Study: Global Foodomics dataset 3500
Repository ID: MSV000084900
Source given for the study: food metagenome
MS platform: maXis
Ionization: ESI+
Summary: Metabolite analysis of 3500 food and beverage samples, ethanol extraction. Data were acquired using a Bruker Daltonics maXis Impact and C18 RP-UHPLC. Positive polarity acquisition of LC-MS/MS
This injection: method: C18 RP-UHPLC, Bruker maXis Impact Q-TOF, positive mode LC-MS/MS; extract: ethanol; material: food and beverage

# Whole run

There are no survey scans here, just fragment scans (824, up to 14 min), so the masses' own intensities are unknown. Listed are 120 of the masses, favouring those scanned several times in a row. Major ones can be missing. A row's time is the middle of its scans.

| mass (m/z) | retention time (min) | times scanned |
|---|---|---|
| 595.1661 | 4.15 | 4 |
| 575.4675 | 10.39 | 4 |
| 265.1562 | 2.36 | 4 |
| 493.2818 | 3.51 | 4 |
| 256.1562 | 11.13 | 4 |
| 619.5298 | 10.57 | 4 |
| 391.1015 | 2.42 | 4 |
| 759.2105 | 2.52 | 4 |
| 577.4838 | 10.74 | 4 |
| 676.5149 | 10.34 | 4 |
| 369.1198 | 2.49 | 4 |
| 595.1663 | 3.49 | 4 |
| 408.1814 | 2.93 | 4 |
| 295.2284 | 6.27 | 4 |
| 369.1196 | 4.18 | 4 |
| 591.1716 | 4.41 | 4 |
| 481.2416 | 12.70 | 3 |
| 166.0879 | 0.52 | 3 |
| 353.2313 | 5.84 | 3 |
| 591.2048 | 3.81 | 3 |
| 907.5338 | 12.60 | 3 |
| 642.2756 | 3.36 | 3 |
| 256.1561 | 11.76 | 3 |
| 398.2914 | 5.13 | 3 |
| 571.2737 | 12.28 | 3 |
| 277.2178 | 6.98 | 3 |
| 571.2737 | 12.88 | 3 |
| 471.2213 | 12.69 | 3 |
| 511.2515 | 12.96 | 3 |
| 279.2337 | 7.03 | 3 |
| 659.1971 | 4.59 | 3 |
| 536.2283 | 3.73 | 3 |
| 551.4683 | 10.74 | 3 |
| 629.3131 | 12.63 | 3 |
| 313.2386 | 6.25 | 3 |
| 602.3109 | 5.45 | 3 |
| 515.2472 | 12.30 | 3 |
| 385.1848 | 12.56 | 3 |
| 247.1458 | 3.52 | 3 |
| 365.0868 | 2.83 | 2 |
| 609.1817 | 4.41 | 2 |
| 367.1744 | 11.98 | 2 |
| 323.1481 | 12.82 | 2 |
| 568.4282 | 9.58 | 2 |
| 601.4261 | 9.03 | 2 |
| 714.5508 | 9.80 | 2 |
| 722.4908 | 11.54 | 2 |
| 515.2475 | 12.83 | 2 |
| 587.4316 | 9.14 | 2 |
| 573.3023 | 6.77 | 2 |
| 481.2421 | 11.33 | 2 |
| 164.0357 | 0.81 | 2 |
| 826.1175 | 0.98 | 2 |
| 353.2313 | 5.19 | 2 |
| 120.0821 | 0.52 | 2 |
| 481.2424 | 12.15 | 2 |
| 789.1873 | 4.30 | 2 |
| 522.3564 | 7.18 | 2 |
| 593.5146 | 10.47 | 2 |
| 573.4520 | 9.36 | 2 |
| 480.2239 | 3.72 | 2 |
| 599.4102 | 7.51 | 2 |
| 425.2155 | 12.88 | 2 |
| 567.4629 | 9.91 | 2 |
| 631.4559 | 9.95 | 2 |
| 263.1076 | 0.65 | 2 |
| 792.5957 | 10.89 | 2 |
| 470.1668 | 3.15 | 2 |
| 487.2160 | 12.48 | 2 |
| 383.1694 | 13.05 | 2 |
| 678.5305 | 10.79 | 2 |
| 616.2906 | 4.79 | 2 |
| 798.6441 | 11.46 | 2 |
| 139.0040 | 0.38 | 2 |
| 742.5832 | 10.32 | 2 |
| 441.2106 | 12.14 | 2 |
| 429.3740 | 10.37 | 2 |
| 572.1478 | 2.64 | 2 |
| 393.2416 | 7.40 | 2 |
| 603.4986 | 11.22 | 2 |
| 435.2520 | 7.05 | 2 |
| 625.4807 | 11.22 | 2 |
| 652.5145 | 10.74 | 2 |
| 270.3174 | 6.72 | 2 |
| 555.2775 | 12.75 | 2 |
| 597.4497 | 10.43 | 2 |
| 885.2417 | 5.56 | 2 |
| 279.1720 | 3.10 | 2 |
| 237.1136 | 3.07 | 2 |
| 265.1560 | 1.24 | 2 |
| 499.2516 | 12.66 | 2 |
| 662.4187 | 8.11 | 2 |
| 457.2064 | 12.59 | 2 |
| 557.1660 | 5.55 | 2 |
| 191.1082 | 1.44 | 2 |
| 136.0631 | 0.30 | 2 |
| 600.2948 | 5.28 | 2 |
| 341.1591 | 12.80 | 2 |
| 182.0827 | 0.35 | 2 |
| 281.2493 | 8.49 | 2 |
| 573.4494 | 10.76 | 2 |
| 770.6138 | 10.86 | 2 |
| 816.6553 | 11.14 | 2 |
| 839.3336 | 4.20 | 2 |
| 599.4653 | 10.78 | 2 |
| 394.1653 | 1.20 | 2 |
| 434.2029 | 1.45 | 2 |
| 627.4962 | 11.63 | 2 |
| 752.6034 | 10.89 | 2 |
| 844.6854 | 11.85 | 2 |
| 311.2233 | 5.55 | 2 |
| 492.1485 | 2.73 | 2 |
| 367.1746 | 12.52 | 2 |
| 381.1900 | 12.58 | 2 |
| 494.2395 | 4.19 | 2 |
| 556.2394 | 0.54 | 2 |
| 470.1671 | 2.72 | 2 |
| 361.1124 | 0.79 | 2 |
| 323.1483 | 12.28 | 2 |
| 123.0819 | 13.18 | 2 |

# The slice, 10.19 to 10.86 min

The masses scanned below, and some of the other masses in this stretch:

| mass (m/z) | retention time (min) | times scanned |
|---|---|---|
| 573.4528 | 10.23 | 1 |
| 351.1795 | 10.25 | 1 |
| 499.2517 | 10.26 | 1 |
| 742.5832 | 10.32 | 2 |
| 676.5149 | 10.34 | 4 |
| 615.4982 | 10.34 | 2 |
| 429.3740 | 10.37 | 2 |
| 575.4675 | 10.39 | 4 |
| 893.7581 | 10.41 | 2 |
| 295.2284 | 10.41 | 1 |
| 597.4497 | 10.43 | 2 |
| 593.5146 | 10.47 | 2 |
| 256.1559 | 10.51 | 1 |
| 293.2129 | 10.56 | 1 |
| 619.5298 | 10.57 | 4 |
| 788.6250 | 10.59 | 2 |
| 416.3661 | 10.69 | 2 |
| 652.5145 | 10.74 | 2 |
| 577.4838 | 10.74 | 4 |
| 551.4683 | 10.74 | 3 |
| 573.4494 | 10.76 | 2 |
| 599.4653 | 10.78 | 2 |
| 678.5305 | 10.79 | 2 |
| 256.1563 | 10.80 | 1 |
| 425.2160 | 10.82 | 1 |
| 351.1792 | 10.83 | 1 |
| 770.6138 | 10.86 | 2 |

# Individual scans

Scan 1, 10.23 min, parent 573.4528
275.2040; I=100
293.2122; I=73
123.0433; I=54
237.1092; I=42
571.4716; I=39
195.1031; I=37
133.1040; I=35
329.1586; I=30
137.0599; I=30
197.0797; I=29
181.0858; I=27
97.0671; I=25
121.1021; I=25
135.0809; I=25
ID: Fragments with one fitting formula: 97.0671 C6H9O+.

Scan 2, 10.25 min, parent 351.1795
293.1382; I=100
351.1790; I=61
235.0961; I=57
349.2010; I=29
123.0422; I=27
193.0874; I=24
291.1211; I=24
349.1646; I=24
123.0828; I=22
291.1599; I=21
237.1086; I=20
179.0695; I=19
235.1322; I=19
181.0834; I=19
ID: Ion C17H28NaO6+, likely [M+Na]+ of C17H28O6; structure open.
Peak formulas, by exact mass:
123.0422 = C5H8NaO2+
123.0828 = C8H11O+
179.0695 = C8H12NaO3+
181.0834 = C8H14NaO3+
235.0961 = C11H16NaO4+
235.1322 = C12H20NaO3+
291.1211 = C14H20NaO5+
291.1599 = C15H24NaO4+
351.1790 = C17H28NaO6+ (precursor)

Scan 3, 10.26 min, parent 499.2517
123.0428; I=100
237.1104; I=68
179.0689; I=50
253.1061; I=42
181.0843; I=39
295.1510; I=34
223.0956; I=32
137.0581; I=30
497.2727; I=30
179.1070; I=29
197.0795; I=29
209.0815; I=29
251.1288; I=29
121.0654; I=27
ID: Not annotated.

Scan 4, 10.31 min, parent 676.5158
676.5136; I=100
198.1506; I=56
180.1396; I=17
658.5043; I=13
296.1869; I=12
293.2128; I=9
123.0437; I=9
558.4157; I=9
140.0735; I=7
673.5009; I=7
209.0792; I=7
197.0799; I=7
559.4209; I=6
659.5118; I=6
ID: Mass differences fit H2O to 658.5043. Fragments with one fitting formula: 140.0735 C7H10NO2+. Tentative formulas, best first: C38H71NNaO7+ 0.09.

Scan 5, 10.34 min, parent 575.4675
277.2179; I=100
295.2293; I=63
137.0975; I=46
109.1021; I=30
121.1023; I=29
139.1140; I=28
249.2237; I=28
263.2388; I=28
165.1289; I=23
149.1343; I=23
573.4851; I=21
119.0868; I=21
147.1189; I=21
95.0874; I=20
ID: Ion C36H63O5+, likely [M+H]+ of C36H62O5; structure open.
Peak formulas, by exact mass:
95.0874 = C7H11+
109.1021 = C8H13+
119.0868 = C9H11+
121.1023 = C9H13+
137.0975 = C9H13O+
139.1140 = C9H15O+
147.1189 = C11H15+
149.1343 = C11H17+
165.1289 = C11H17O+
249.2237 = C17H29O+
263.2388 = C18H31O+
277.2179 = C18H29O2+
295.2293 = C18H31O3+

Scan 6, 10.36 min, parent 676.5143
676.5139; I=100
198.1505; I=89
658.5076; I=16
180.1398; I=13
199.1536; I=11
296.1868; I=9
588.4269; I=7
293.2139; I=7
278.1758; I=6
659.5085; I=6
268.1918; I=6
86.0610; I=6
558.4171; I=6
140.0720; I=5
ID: Mass differences fit H2O to 658.5076. Fragments with one fitting formula: 86.0610 C4H8NO+.

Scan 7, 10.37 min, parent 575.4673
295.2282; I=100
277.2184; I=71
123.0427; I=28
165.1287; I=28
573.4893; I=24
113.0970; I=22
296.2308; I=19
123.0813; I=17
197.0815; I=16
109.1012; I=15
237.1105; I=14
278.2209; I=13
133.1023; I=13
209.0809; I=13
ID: Ion C36H63O5+, likely [M+H]+ of C36H62O5; structure open. This scan alone may not settle the call.
Peak formulas, by exact mass:
109.1012 = C8H13+
113.0970 = C7H13O+
123.0813 = C8H11O+
133.1023 = C10H13+
165.1287 = C11H17O+
197.0815 = C10H13O4+
277.2184 = C18H29O2+
295.2282 = C18H31O3+

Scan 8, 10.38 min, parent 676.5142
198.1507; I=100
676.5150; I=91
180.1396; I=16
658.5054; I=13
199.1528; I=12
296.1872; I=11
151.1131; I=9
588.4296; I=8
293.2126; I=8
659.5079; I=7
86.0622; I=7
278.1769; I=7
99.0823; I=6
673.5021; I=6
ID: Mass differences fit H2O to 658.5054. Tentative formulas, best first: C40H70NO7+ 0.87. If right, neutral C40H69NO7, [M+H]+. Assuming C40H70NO7+: fragments: 658.5054 C40H68NO6+, 588.4296 C35H58NO6+, 296.1872 C16H26NO4+, 293.2126 C18H29O3+, 278.1769 C16H24NO3+, 198.1507 C11H20NO2+, 180.1396 C11H18NO+, 151.1131 C10H15O+, 99.0823 C6H11O+, 86.0622 C4H8NO+.

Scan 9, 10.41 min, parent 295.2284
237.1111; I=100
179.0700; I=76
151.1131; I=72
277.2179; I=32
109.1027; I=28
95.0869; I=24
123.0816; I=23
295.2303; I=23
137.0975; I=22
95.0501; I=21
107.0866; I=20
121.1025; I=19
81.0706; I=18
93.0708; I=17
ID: The ion is C18H31O3+.
Peak formulas, by exact mass:
81.0706 = C6H9+
93.0708 = C7H9+
95.0501 = C6H7O+
95.0869 = C7H11+
107.0866 = C8H11+
109.1027 = C8H13+
121.1025 = C9H13+
123.0816 = C8H11O+
137.0975 = C9H13O+
151.1131 = C10H15O+
277.2179 = C18H29O2+
295.2303 = C18H31O3+ (precursor)

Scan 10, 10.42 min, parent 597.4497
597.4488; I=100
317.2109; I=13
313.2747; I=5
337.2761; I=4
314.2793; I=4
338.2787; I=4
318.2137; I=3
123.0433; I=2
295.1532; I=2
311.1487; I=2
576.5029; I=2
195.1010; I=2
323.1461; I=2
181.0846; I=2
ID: Comes out with scan 5, and the two masses fit one molecule, C36H62O5, as [M+H]+ there and [M+Na]+ here. Going by this scan only: Not annotated.

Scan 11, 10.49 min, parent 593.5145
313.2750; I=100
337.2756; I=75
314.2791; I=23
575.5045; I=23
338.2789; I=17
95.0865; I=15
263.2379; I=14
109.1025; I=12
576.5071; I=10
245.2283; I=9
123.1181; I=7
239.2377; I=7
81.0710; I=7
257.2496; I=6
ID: Best ion formula, uncertain: C37H69O5+.
Peak formulas, by exact mass:
81.0710 = C6H9+
95.0865 = C7H11+
109.1025 = C8H13+
123.1181 = C9H15+
239.2377 = C16H31O+
245.2283 = C18H29+
257.2496 = C16H33O2+
263.2379 = C18H31O+
313.2750 = C19H37O3+
337.2756 = C21H37O3+
575.5045 = C37H67O4+

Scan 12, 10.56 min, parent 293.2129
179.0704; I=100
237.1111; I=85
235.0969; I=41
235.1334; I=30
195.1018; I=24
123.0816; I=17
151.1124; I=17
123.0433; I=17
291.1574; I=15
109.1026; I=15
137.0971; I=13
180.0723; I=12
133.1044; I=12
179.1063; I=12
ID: Best ion formula, uncertain: C18H29O3+.
Peak formulas, by exact mass:
109.1026 = C8H13+
123.0816 = C8H11O+
137.0971 = C9H13O+
151.1124 = C10H15O+
179.0704 = C10H11O3+
195.1018 = C11H15O3+
235.1334 = C14H19O3+

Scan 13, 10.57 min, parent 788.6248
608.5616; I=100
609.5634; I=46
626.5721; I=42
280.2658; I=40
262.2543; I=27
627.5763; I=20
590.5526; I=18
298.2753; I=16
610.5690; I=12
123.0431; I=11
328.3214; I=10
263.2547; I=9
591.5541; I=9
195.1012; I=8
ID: Tentatively the lipid HexCer 38:1;O4 (C44H85NO10, [M+H]+).
Peak formulas, by exact mass:
262.2543 = C18H32N+
280.2658 = C18H34NO+
298.2753 = C18H36NO2+
328.3214 = C20H42NO2+
590.5526 = C38H72NO3+
591.5541 = C42H71O+
608.5616 = C38H74NO4+
626.5721 = C38H76NO5+

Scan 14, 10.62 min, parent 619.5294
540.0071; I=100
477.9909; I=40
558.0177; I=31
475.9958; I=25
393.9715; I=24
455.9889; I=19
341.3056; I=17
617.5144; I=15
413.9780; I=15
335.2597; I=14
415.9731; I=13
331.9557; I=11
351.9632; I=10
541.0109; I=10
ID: Best ion formula, uncertain: C39H71O5+. Much of the strong signal is not assigned to this ion.

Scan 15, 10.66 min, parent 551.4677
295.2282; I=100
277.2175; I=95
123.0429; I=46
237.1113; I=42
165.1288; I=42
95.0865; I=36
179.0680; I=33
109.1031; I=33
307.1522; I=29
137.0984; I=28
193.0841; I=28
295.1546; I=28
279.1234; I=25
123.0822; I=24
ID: Fragments with one fitting formula: 109.1031 C8H13+.

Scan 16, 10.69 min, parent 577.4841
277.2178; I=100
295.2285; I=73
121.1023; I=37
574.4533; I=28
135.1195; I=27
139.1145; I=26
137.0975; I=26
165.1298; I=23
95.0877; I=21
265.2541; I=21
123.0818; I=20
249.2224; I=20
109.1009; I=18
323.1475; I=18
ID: Best ion formula, uncertain: C36H65O5+. The call may need more than this one scan.
Peak formulas, by exact mass:
95.0877 = C7H11+
109.1009 = C8H13+
121.1023 = C9H13+
123.0818 = C8H11O+
135.1195 = C10H15+
137.0975 = C9H13O+
139.1145 = C9H15O+
165.1298 = C11H17O+
249.2224 = C17H29O+
265.2541 = C18H33O+
277.2178 = C18H29O2+
295.2285 = C18H31O3+

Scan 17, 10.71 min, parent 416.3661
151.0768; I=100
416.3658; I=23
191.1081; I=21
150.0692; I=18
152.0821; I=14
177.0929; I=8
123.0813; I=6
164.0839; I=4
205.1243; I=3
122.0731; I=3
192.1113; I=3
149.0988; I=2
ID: Tentative formulas, best first: C26H46N3O+ 0.28.

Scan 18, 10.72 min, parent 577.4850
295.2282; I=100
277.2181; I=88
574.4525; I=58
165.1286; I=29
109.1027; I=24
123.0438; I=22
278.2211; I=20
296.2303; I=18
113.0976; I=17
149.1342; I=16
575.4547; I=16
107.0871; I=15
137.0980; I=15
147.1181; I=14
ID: Fragments with one fitting formula: 149.1342 C11H17+, 109.1027 C8H13+, 107.0871 C8H11+.

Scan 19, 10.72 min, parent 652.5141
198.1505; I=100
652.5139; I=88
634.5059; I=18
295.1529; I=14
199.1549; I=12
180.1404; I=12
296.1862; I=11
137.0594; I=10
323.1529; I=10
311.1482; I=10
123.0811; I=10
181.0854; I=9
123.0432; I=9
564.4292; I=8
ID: Mass differences fit H2O to 634.5059.

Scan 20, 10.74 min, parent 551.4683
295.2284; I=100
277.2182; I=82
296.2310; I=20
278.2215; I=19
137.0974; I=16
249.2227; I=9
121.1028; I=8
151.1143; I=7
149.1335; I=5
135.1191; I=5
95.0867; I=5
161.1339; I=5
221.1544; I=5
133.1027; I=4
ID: Best ion formula, uncertain: C34H63O5+.
Peak formulas, by exact mass:
95.0867 = C7H11+
121.1028 = C9H13+
133.1027 = C10H13+
135.1191 = C10H15+
137.0974 = C9H13O+
149.1335 = C11H17+
151.1143 = C10H15O+
161.1339 = C12H17+
221.1544 = C14H21O2+
249.2227 = C17H29O+
277.2182 = C18H29O2+
295.2284 = C18H31O3+

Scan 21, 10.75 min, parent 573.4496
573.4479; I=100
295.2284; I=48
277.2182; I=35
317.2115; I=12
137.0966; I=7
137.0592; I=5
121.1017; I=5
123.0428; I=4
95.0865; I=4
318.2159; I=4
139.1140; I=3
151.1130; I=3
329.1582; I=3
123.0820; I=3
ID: Best ion formula, uncertain: C34H62NaO5+. This scan alone may not settle the call.
Peak formulas, by exact mass:
95.0865 = C7H11+
121.1017 = C9H13+
123.0428 = C5H8NaO2+
123.0820 = C8H11O+
137.0592 = C6H10NaO2+
139.1140 = C9H15O+
151.1130 = C10H15O+
317.2115 = C18H30NaO3+
573.4479 = C34H62NaO5+ (precursor)

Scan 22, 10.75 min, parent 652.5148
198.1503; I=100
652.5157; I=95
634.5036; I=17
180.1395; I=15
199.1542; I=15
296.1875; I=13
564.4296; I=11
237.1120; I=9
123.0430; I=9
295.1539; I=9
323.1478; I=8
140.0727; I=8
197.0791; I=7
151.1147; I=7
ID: Mass differences fit H2O to 634.5036. Fragments with one fitting formula: 151.1147 C10H15O+.

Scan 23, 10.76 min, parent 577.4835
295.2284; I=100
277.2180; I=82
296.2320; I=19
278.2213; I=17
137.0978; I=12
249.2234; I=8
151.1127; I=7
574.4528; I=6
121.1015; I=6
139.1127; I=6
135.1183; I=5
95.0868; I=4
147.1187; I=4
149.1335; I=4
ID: Best ion formula, uncertain: C36H65O5+. The call may need more than this one scan.
Peak formulas, by exact mass:
95.0868 = C7H11+
121.1015 = C9H13+
135.1183 = C10H15+
137.0978 = C9H13O+
139.1127 = C9H15O+
147.1187 = C11H15+
149.1335 = C11H17+
151.1127 = C10H15O+
249.2234 = C17H29O+
277.2180 = C18H29O2+
295.2284 = C18H31O3+

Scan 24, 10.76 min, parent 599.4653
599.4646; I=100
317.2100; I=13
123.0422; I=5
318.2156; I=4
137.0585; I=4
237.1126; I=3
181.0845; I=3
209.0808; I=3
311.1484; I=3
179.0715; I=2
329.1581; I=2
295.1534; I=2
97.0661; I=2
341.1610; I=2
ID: Best ion formula, uncertain: C36H64NaO5+. This scan alone may not settle the call.
Peak formulas, by exact mass:
97.0661 = C6H9O+
123.0422 = C5H8NaO2+
137.0585 = C6H10NaO2+
181.0845 = C8H14NaO3+
317.2100 = C18H30NaO3+
599.4646 = C36H64NaO5+ (precursor)

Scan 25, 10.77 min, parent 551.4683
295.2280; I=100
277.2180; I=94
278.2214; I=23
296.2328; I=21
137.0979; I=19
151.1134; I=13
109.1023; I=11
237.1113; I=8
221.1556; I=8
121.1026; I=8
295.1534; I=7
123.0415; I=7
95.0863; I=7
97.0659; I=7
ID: Best ion formula, uncertain: C34H63O5+.
Peak formulas, by exact mass:
95.0863 = C7H11+
97.0659 = C6H9O+
109.1023 = C8H13+
121.1026 = C9H13+
137.0979 = C9H13O+
151.1134 = C10H15O+
221.1556 = C14H21O2+
277.2180 = C18H29O2+
295.2280 = C18H31O3+

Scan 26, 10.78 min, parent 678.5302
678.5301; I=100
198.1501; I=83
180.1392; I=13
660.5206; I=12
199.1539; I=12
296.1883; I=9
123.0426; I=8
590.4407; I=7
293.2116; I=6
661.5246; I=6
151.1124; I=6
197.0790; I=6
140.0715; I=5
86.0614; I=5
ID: Mass differences fit H2O to 660.5206. Fragments with one fitting formula: 86.0614 C4H8NO+. Tentative formulas, best first: C35H72N3O9+ 0.15.

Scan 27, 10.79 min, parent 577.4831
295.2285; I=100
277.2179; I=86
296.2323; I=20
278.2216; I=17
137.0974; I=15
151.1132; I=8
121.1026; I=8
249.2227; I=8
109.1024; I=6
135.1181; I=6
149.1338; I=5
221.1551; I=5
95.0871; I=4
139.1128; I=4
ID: Best ion formula, uncertain: C36H65O5+. This scan alone may not settle the call.
Peak formulas, by exact mass:
95.0871 = C7H11+
109.1024 = C8H13+
121.1026 = C9H13+
135.1181 = C10H15+
137.0974 = C9H13O+
139.1128 = C9H15O+
149.1338 = C11H17+
151.1132 = C10H15O+
221.1551 = C14H21O2+
249.2227 = C17H29O+
277.2179 = C18H29O2+
295.2285 = C18H31O3+

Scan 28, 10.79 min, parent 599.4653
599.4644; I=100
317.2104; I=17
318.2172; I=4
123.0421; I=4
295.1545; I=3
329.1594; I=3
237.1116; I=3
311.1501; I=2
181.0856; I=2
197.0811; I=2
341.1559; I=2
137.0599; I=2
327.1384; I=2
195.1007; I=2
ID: Best ion formula, uncertain: C36H64NaO5+. This scan alone may not settle the call.
Peak formulas, by exact mass:
123.0421 = C5H8NaO2+
181.0856 = C8H14NaO3+
195.1007 = C9H16NaO3+
237.1116 = C11H18NaO4+
317.2104 = C18H30NaO3+
599.4644 = C36H64NaO5+ (precursor)

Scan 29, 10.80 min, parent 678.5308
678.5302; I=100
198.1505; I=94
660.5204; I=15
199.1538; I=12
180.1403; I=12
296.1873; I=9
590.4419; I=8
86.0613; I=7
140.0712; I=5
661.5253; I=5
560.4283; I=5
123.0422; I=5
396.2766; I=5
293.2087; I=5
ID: Mass differences fit H2O to 660.5204. Fragments with one fitting formula: 86.0613 C4H8NO+. Tentative formulas, best first: C35H72N3O9+ 0.09.

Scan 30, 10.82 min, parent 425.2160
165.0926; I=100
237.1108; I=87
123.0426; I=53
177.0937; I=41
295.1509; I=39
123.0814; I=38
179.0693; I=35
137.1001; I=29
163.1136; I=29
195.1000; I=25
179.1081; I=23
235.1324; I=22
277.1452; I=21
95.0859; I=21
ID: Ion C20H34NaO8+, likely [M+Na]+ of C20H34O8; structure open. This scan alone may not settle the call.
Peak formulas, by exact mass:
95.0859 = C7H11+
123.0426 = C5H8NaO2+
123.0814 = C8H11O+
163.1136 = C11H15O+
165.0926 = C10H13O2+
177.0937 = C11H13O2+
179.0693 = C8H12NaO3+
179.1081 = C11H15O2+
195.1000 = C9H16NaO3+
235.1324 = C12H20NaO3+
237.1108 = C11H18NaO4+
277.1452 = C14H22NaO4+

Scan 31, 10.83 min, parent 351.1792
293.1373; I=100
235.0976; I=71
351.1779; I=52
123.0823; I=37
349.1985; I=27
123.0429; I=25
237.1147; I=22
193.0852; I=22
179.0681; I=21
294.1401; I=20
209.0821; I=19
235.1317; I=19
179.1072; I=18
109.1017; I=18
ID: Ion C17H28NaO6+, likely [M+Na]+ of C17H28O6; structure open.
Peak formulas, by exact mass:
109.1017 = C8H13+
123.0429 = C5H8NaO2+
123.0823 = C8H11O+
179.0681 = C8H12NaO3+
193.0852 = C9H14NaO3+
235.0976 = C11H16NaO4+
235.1317 = C12H20NaO3+
237.1147 = C13H17O4+
293.1373 = C14H22NaO5+
351.1779 = C17H28NaO6+ (precursor)

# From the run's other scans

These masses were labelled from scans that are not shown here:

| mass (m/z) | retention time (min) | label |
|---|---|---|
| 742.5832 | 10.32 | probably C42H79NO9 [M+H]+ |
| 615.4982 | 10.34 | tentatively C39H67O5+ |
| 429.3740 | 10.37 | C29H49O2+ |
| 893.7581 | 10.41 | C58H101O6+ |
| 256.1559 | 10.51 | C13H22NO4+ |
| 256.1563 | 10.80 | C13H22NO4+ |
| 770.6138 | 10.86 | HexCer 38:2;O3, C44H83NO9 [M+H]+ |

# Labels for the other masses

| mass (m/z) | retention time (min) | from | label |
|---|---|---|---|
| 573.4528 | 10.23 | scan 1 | no label |
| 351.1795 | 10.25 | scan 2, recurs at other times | probably C17H28O6 [M+Na]+ (perhaps background, or a peak's tail) |
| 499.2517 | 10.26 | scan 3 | no label |
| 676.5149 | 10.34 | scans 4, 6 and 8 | no label |
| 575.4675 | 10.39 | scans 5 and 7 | probably C36H62O5 [M+H]+ |
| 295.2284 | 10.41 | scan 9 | C18H31O3+ |
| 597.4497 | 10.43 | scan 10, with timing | probably [M+Na]+ of the molecule that gives 575.4675 (C36H62O5) |
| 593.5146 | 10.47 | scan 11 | tentatively C37H69O5+ |
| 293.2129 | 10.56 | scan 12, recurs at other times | tentatively C18H29O3+ (perhaps background, or a peak's tail) |
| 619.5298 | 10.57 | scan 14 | tentatively C39H71O5+ (the spectrum may be mixed) |
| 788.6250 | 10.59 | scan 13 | tentatively HexCer 38:1;O4, C44H85NO10 [M+H]+ |
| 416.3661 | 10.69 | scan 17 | no label |
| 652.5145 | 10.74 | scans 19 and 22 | no label |
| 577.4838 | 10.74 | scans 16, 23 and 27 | tentatively C36H65O5+ |
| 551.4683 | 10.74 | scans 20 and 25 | tentatively C34H63O5+ |
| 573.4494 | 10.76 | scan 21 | tentatively C34H62NaO5+ |
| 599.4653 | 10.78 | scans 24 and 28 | tentatively C36H64NaO5+ |
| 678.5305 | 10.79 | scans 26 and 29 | no label |
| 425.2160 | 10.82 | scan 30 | probably C20H34O8 [M+Na]+ |
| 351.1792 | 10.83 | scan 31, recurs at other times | probably C17H28O6 [M+Na]+ (perhaps background, or a peak's tail) |

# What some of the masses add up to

- At 10.39 min, 2 masses probably come from one molecule, C36H62O5: 575.4675 [M+H]+ and 597.4497 [M+Na]+.